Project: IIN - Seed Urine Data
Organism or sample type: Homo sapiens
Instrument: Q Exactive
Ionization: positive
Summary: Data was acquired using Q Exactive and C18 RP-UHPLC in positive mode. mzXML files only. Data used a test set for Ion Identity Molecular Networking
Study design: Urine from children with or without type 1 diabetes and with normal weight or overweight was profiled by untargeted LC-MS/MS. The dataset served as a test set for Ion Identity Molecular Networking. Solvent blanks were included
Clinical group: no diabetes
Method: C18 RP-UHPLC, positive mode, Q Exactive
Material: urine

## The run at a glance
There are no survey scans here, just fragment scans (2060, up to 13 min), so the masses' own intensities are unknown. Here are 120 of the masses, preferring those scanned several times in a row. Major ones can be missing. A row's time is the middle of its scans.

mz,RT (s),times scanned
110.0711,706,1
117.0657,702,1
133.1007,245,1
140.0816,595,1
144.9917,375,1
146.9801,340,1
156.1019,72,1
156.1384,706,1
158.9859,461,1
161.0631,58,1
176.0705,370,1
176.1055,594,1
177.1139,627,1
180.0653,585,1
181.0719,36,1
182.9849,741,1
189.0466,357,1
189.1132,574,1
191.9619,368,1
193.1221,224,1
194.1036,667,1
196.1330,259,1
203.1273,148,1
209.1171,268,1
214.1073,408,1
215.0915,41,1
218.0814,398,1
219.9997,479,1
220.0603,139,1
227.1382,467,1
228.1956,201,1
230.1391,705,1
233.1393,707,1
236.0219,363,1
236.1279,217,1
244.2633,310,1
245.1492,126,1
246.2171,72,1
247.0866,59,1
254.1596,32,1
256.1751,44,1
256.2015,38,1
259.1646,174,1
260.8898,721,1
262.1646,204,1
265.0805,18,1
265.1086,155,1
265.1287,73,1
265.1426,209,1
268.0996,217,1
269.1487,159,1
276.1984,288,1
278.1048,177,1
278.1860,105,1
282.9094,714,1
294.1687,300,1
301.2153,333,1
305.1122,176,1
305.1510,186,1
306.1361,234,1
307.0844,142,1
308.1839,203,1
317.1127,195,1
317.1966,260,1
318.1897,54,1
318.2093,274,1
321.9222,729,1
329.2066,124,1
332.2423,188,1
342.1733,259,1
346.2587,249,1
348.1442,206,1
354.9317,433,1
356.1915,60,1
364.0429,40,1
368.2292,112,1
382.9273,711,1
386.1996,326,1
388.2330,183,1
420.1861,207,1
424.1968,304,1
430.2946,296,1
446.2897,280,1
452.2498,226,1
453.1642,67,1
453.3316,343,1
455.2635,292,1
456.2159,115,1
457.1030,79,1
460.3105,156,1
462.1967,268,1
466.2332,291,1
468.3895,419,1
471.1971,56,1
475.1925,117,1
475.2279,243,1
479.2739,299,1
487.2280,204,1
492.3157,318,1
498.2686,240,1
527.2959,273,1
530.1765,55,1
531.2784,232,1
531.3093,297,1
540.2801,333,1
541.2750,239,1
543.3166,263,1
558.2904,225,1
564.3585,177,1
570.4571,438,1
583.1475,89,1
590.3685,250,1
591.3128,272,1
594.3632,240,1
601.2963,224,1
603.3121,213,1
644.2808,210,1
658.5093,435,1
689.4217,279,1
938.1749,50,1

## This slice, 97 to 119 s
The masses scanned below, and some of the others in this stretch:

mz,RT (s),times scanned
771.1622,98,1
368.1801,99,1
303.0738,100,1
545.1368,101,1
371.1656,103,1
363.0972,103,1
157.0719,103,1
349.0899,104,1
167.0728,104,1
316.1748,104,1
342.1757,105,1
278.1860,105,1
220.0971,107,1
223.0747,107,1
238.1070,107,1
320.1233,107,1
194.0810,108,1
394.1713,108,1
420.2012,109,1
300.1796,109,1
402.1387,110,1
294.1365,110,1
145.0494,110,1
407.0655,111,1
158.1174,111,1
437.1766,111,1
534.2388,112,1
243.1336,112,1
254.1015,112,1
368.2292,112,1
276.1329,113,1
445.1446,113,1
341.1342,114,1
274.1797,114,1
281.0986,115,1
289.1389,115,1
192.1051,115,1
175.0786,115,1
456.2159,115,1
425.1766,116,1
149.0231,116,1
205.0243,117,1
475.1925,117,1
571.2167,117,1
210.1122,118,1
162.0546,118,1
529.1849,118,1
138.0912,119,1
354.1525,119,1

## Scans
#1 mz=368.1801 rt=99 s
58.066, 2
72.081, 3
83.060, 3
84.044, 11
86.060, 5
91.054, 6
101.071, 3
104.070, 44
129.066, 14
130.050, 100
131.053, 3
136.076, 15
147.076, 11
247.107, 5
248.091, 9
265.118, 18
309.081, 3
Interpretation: Low-mass fragments fit 147.076 C5H11N2O3+, 136.076 C8H10NO+, 130.050 C5H8NO3+, 129.066 C5H9N2O2+, 104.070 C4H10NO2+, 91.054 C7H7+, 84.044 C4H6NO+.

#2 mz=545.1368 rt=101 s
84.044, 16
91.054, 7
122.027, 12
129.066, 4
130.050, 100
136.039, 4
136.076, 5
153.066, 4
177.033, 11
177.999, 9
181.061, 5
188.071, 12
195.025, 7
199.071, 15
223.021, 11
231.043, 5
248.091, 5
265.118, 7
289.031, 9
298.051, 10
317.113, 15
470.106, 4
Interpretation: Likely formula C21H28N4O9S2 ([M+H]+, ion C21H29N4O9S2+). Likely class: Carboxylic acids and derivatives.
Annotated peaks:
- 84.044: C4H6NO+
- 91.054: C7H7+
- 122.027: C3H8NO2S+
- 129.066: C5H9N2O2+
- 130.050: C5H8NO3+
- 136.039: C7H6NO2+
- 136.076: C8H10NO+
- 153.066: C7H9N2O2+
- 181.061: C8H9N2O3+
- 188.071: C11H10NO2+
- 199.071: C8H11N2O4+
- 248.091: C13H14NO4+
- 265.118: C13H17N2O4+
Possible structures for C21H28N4O9S2 [M+H]+ (probability):
- 20% NC(CSSCC(NC(=O)CCC(NC(=O)Cc1ccccc1)C(=O)O)C(=O)NCC(=O)O)C(=O)O (in silico)
- 80% none of these

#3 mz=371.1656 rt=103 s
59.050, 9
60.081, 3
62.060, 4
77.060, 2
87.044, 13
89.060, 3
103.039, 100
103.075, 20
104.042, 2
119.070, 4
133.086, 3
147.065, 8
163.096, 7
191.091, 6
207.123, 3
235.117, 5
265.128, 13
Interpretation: Low-mass fragments fit 103.075 C5H11O2+, 103.039 C4H7O3+, 87.044 C4H7O2+, 59.050 C3H7O+. Candidate ion formulas, none certain: C13H27N2O10+ 0.48.

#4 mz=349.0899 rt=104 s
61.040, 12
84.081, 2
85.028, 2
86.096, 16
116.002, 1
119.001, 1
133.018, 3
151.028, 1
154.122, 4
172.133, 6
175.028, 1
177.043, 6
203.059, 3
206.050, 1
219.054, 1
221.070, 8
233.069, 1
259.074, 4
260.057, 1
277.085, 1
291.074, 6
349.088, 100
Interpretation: Low-mass fragments fit 172.133 C9H18NO2+, 86.096 C5H12N+, 85.028 C4H5O2+, 84.081 C5H10N+. Often a marker: 86.096 (leucine or isoleucine immonium); isomers are possible.

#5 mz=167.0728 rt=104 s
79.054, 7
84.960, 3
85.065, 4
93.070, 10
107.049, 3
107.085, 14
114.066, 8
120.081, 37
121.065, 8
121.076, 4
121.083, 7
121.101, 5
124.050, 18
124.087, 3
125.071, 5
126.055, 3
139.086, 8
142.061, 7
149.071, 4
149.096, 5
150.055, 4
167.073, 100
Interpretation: Unknown.

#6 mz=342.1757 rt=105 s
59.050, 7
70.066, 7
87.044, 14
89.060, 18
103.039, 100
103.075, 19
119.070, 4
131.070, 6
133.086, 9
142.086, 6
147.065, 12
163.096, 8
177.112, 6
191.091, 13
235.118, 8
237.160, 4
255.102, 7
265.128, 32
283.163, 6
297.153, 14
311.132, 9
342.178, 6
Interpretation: Likely formula C13H24O9 ([M+NH4]+, ion C13H28NO9+).
Annotated peaks:
- 59.050: C3H7O+
- 87.044: C4H7O2+
- 89.060: C4H9O2+
- 103.039: C4H7O3+
- 103.075: C5H11O2+
- 119.070: C5H11O3+
- 131.070: C6H11O3+
- 133.086: C6H13O3+
- 147.065: C6H11O4+
- 163.096: C7H15O4+
- 177.112: C8H17O4+
- 191.091: C8H15O5+
- 235.118: C10H19O6+
- 265.128: C11H21O7+
- 297.153: C12H25O8+
- 311.132: C12H23O9+
- 342.178: precursor
Possible structures for C13H24O9 [M+NH4]+ (probability):
- 16% COC(=O)COCCOCCOCCOCCOCC(=O)O
- 84% none of these

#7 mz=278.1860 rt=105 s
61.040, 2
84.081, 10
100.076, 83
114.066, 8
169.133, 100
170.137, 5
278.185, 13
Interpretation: Likely formula C15H23N3O2 ([M+H]+, ion C15H24N3O2+).
Annotated peaks:
- 84.081: C5H10N+
- 100.076: C5H10NO+
- 114.066: C4H8N3O+
- 169.133: C9H17N2O+
- 278.185: precursor

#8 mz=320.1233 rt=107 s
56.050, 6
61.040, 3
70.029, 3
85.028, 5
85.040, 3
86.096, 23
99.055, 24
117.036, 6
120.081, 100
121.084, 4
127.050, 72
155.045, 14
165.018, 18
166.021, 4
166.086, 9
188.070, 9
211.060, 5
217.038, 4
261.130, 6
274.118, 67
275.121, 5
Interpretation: Likely formula C15H17N3O5 ([M+H]+, ion C15H18N3O5+).
Annotated peaks:
- 56.050: C3H6N+
- 85.028: C4H5O2+
- 86.096: C5H12N+
- 99.055: C4H7N2O+
- 120.081: C8H10N+
- 127.050: C5H7N2O2+
- 155.045: C6H7N2O3+
- 165.018: C8H5O4+
- 166.086: C9H12NO2+
- 188.070: C11H10NO2+
- 211.060: C10H11O5+
- 274.118: C14H16N3O3+

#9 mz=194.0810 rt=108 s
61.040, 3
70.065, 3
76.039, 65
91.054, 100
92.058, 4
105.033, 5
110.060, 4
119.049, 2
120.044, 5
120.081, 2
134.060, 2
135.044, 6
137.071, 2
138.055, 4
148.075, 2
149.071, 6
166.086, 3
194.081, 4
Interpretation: Likely formula C10H11NO3 ([M+H]+, ion C10H12NO3+).
Annotated peaks:
- 76.039: C2H6NO2+
- 91.054: C7H7+
- 105.033: C7H5O+
- 120.044: C7H6NO+
- 135.044: C8H7O2+
- 138.055: C7H8NO2+
- 194.081: precursor
Possible structures for C10H11NO3 [M+H]+ (probability):
- 49% Phenylacetylglycine, O=C(O)CNC(=O)Cc1ccccc1
- 51% none of these

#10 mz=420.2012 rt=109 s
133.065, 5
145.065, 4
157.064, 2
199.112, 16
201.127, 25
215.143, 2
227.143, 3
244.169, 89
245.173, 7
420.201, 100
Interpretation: Tentatively O=C(O)C1OC(Oc2ccc3c(c2)C24CCCCC2C(C3)NCC4)C(O)C(O)C1O or a related isomer (C22H29NO7, [M+H]+).
Annotated peaks:
- 133.065: C9H9O+
- 145.065: C10H9O+
- 199.112: C14H15O+
- 201.127: C14H17O+
- 244.169: C16H22NO+
- 420.201: precursor

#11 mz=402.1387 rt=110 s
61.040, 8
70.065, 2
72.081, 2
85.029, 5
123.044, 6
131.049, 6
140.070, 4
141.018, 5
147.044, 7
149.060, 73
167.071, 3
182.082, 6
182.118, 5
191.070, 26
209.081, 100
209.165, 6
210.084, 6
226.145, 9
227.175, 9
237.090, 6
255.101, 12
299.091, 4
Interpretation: Likely formula C17H20O10 ([M+NH4]+, ion C17H24NO10+).
Annotated peaks:
- 85.029: C4H5O2+
- 123.044: C7H7O2+
- 131.049: C9H7O+
- 141.018: C6H5O4+
- 147.044: C9H7O2+
- 149.060: C9H9O2+
- 182.082: C9H12NO3+
- 182.118: C10H16NO2+
- 191.070: C11H11O3+
- 209.081: C11H13O4+
- 226.145: C12H20NO3+
- 237.090: C16H13O2+
- 255.101: C16H15O3+
Possible structures for C17H20O10 [M+NH4]+ (probability):
- 18% O=C1CCC(Cc2ccc(O)c(OC3OC(C(=O)O)C(O)C(O)C3O)c2)O1
- 10% O=C1CCC(Cc2ccc(OC3OC(C(=O)O)C(O)C(O)C3O)c(O)c2)O1
- 72% none of these

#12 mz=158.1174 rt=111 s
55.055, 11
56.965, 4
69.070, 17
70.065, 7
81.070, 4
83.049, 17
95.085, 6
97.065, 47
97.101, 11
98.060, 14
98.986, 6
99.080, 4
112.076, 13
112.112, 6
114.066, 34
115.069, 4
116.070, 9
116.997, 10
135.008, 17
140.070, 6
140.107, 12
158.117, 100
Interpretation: Ion formula C8H16NO2+; adduct and structure open.
Annotated peaks:
- 55.055: C4H7+
- 69.070: C5H9+
- 70.065: C4H8N+
- 81.070: C6H9+
- 83.049: C5H7O+
- 95.085: C7H11+
- 97.065: C6H9O+
- 97.101: C7H13+
- 98.060: C5H8NO+
- 99.080: C6H11O+
- 112.076: C6H10NO+
- 112.112: C7H14N+
- 140.107: C8H14NO+
- 158.117: precursor

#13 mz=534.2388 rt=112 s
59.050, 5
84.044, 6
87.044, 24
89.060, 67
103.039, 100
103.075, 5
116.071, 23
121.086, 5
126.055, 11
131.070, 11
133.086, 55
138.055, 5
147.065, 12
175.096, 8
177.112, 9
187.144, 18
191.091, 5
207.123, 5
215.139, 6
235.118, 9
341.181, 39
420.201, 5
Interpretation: Ion formula C20H40NO15+; adduct and structure open. Likely class: Organooxygen compounds.
Annotated peaks:
- 59.050: C3H7O+
- 87.044: C4H7O2+
- 89.060: C4H9O2+
- 103.039: C4H7O3+
- 103.075: C5H11O2+
- 121.086: C5H13O3+
- 131.070: C6H11O3+
- 133.086: C6H13O3+
- 147.065: C6H11O4+
- 175.096: C8H15O4+
- 177.112: C8H17O4+
- 191.091: C8H15O5+
- 207.123: C9H19O5+
- 235.118: C10H19O6+
- 341.181: C14H29O9+

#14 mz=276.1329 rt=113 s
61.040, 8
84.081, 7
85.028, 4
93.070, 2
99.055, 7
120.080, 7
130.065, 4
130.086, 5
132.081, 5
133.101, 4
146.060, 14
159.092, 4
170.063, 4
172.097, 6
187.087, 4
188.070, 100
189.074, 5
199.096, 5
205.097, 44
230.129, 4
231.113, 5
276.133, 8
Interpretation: Tentatively Alanyl-tryptophan, CC(N)C(=O)NC(Cc1c[nH]c2ccccc12)C(=O)O or a related isomer (C14H17N3O3, [M+H]+).
Annotated peaks:
- 84.081: C5H10N+
- 85.028: C4H5O2+
- 99.055: C4H7N2O+
- 120.080: C8H10N+
- 130.086: C6H12NO2+
- 132.081: C9H10N+
- 146.060: C9H8NO+
- 172.097: C8H14NO3+
- 188.070: C11H10NO2+
- 205.097: C11H13N2O2+
- 230.129: C13H16N3O+
- 231.113: C13H15N2O2+
- 276.133: precursor

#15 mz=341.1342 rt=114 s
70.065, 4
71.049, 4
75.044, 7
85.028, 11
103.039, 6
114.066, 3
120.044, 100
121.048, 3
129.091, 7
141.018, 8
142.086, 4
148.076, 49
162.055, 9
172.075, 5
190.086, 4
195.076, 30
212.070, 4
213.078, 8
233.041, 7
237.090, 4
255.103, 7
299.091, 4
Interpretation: Tentative composition C15H21N2O7+.
Annotated peaks:
- 70.065: C4H8N+
- 75.044: C3H7O2+
- 85.028: C4H5O2+
- 103.039: C4H7O3+
- 120.044: C7H6NO+
- 129.091: C7H13O2+
- 141.018: C6H5O4+
- 148.076: C9H10NO+
- 162.055: C9H8NO2+
- 172.075: C11H10NO+
- 195.076: C9H11N2O3+
Possible structures for C15H20N2O7 [M+H]+ (probability):
- 15% CC1OC(Nc2ccccc2C(=O)NCC(=O)O)C(O)C(O)C1O (in silico)
- 85% none of these

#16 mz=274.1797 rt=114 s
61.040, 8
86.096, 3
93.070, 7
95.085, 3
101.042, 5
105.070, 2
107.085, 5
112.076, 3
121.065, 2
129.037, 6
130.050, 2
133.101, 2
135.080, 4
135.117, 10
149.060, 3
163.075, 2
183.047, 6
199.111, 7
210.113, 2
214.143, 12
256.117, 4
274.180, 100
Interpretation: Tentative composition C17H24NO2+.
Annotated peaks:
- 86.096: C5H12N+
- 93.070: C7H9+
- 95.085: C7H11+
- 105.070: C8H9+
- 107.085: C8H11+
- 112.076: C6H10NO+
- 121.065: C8H9O+
- 133.101: C10H13+
- 135.080: C9H11O+
- 135.117: C10H15+
- 149.060: C9H9O2+
- 163.075: C10H11O2+
- 199.111: C14H15O+
- 274.180: precursor

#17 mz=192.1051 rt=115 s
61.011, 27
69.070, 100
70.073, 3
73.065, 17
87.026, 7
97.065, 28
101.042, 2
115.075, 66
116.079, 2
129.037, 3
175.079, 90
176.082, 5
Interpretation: Ion formula C8H18NO2S+; adduct and structure open.
Annotated peaks:
- 61.011: C2H5S+
- 69.070: C5H9+
- 73.065: C4H9O+
- 87.026: C4H7S+
- 97.065: C6H9O+
- 115.075: C6H11O2+
- 175.079: C8H15O2S+

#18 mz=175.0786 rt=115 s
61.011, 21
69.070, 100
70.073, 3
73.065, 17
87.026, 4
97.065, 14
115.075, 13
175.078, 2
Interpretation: Ion formula C8H15O2S+; adduct and structure open.
Annotated peaks:
- 61.011: C2H5S+
- 69.070: C5H9+
- 73.065: C4H9O+
- 87.026: C4H7S+
- 97.065: C6H9O+
- 115.075: C6H11O2+
- 175.078: precursor

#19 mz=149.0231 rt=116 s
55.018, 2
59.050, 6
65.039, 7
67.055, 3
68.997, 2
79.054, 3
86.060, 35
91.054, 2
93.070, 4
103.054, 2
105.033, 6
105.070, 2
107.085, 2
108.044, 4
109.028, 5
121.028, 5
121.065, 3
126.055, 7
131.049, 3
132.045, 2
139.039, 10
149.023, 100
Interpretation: Tentative composition C8H5O3+.

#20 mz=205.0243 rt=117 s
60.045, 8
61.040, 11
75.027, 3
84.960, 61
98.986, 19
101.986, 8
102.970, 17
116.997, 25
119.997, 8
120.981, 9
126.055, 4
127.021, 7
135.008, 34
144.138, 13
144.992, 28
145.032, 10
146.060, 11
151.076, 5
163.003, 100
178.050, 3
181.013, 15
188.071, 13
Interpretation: Likely calcium adduct ion: CaC3H9N4O4+.

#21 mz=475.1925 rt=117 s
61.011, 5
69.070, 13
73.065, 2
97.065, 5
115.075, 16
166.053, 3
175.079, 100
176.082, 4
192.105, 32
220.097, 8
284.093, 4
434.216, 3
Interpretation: Low-mass fragments fit 115.075 C6H11O2+, 69.070 C5H9+.

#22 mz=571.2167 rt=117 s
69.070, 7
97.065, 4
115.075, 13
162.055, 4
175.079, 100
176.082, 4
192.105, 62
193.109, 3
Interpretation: Low-mass fragments fit 115.075 C6H11O2+, 69.070 C5H9+.

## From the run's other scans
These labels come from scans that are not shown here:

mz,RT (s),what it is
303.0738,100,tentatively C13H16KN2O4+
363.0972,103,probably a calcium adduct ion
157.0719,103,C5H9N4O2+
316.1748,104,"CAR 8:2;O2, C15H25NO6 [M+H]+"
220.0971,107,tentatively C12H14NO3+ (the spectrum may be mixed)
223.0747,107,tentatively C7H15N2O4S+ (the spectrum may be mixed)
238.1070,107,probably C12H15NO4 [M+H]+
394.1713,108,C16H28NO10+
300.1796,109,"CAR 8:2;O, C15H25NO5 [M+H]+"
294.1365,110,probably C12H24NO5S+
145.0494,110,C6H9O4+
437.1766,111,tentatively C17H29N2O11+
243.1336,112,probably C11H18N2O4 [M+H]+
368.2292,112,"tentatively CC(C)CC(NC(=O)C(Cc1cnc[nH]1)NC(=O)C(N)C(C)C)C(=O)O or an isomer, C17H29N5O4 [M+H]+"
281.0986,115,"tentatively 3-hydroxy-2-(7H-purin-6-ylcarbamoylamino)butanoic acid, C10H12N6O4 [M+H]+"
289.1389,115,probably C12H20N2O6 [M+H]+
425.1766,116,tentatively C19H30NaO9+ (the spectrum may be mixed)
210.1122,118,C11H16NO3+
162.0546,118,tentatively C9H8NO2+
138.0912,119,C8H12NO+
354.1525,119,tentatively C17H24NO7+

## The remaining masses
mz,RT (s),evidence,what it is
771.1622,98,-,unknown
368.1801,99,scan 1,unknown
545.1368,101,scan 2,probably C21H28N4O9S2 [M+H]+
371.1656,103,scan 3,unknown
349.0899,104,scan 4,unknown
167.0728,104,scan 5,unknown
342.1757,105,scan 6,probably C13H24O9 [M+NH4]+
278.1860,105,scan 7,probably C15H23N3O2 [M+H]+
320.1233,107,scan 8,probably C15H17N3O5 [M+H]+
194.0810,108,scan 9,probably C10H11NO3 [M+H]+
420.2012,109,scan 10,"tentatively O=C(O)C1OC(Oc2ccc3c(c2)C24CCCCC2C(C3)NCC4)C(O)C(O)C1O or an isomer, C22H29NO7 [M+H]+"
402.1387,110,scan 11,probably C17H20O10 [M+NH4]+
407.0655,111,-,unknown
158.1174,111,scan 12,C8H16NO2+
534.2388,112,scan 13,C20H40NO15+
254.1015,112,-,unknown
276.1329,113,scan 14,"tentatively Alanyl-tryptophan or an isomer, C14H17N3O3 [M+H]+"
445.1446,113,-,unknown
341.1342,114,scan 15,tentatively C15H21N2O7+
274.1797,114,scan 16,tentatively C17H24NO2+
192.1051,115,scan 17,C8H18NO2S+
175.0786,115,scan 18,C8H15O2S+
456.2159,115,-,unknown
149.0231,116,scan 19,tentatively C8H5O3+
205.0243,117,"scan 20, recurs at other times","probably a calcium adduct ion (perhaps background, or a peak's tail)"
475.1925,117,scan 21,unknown
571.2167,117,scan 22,unknown
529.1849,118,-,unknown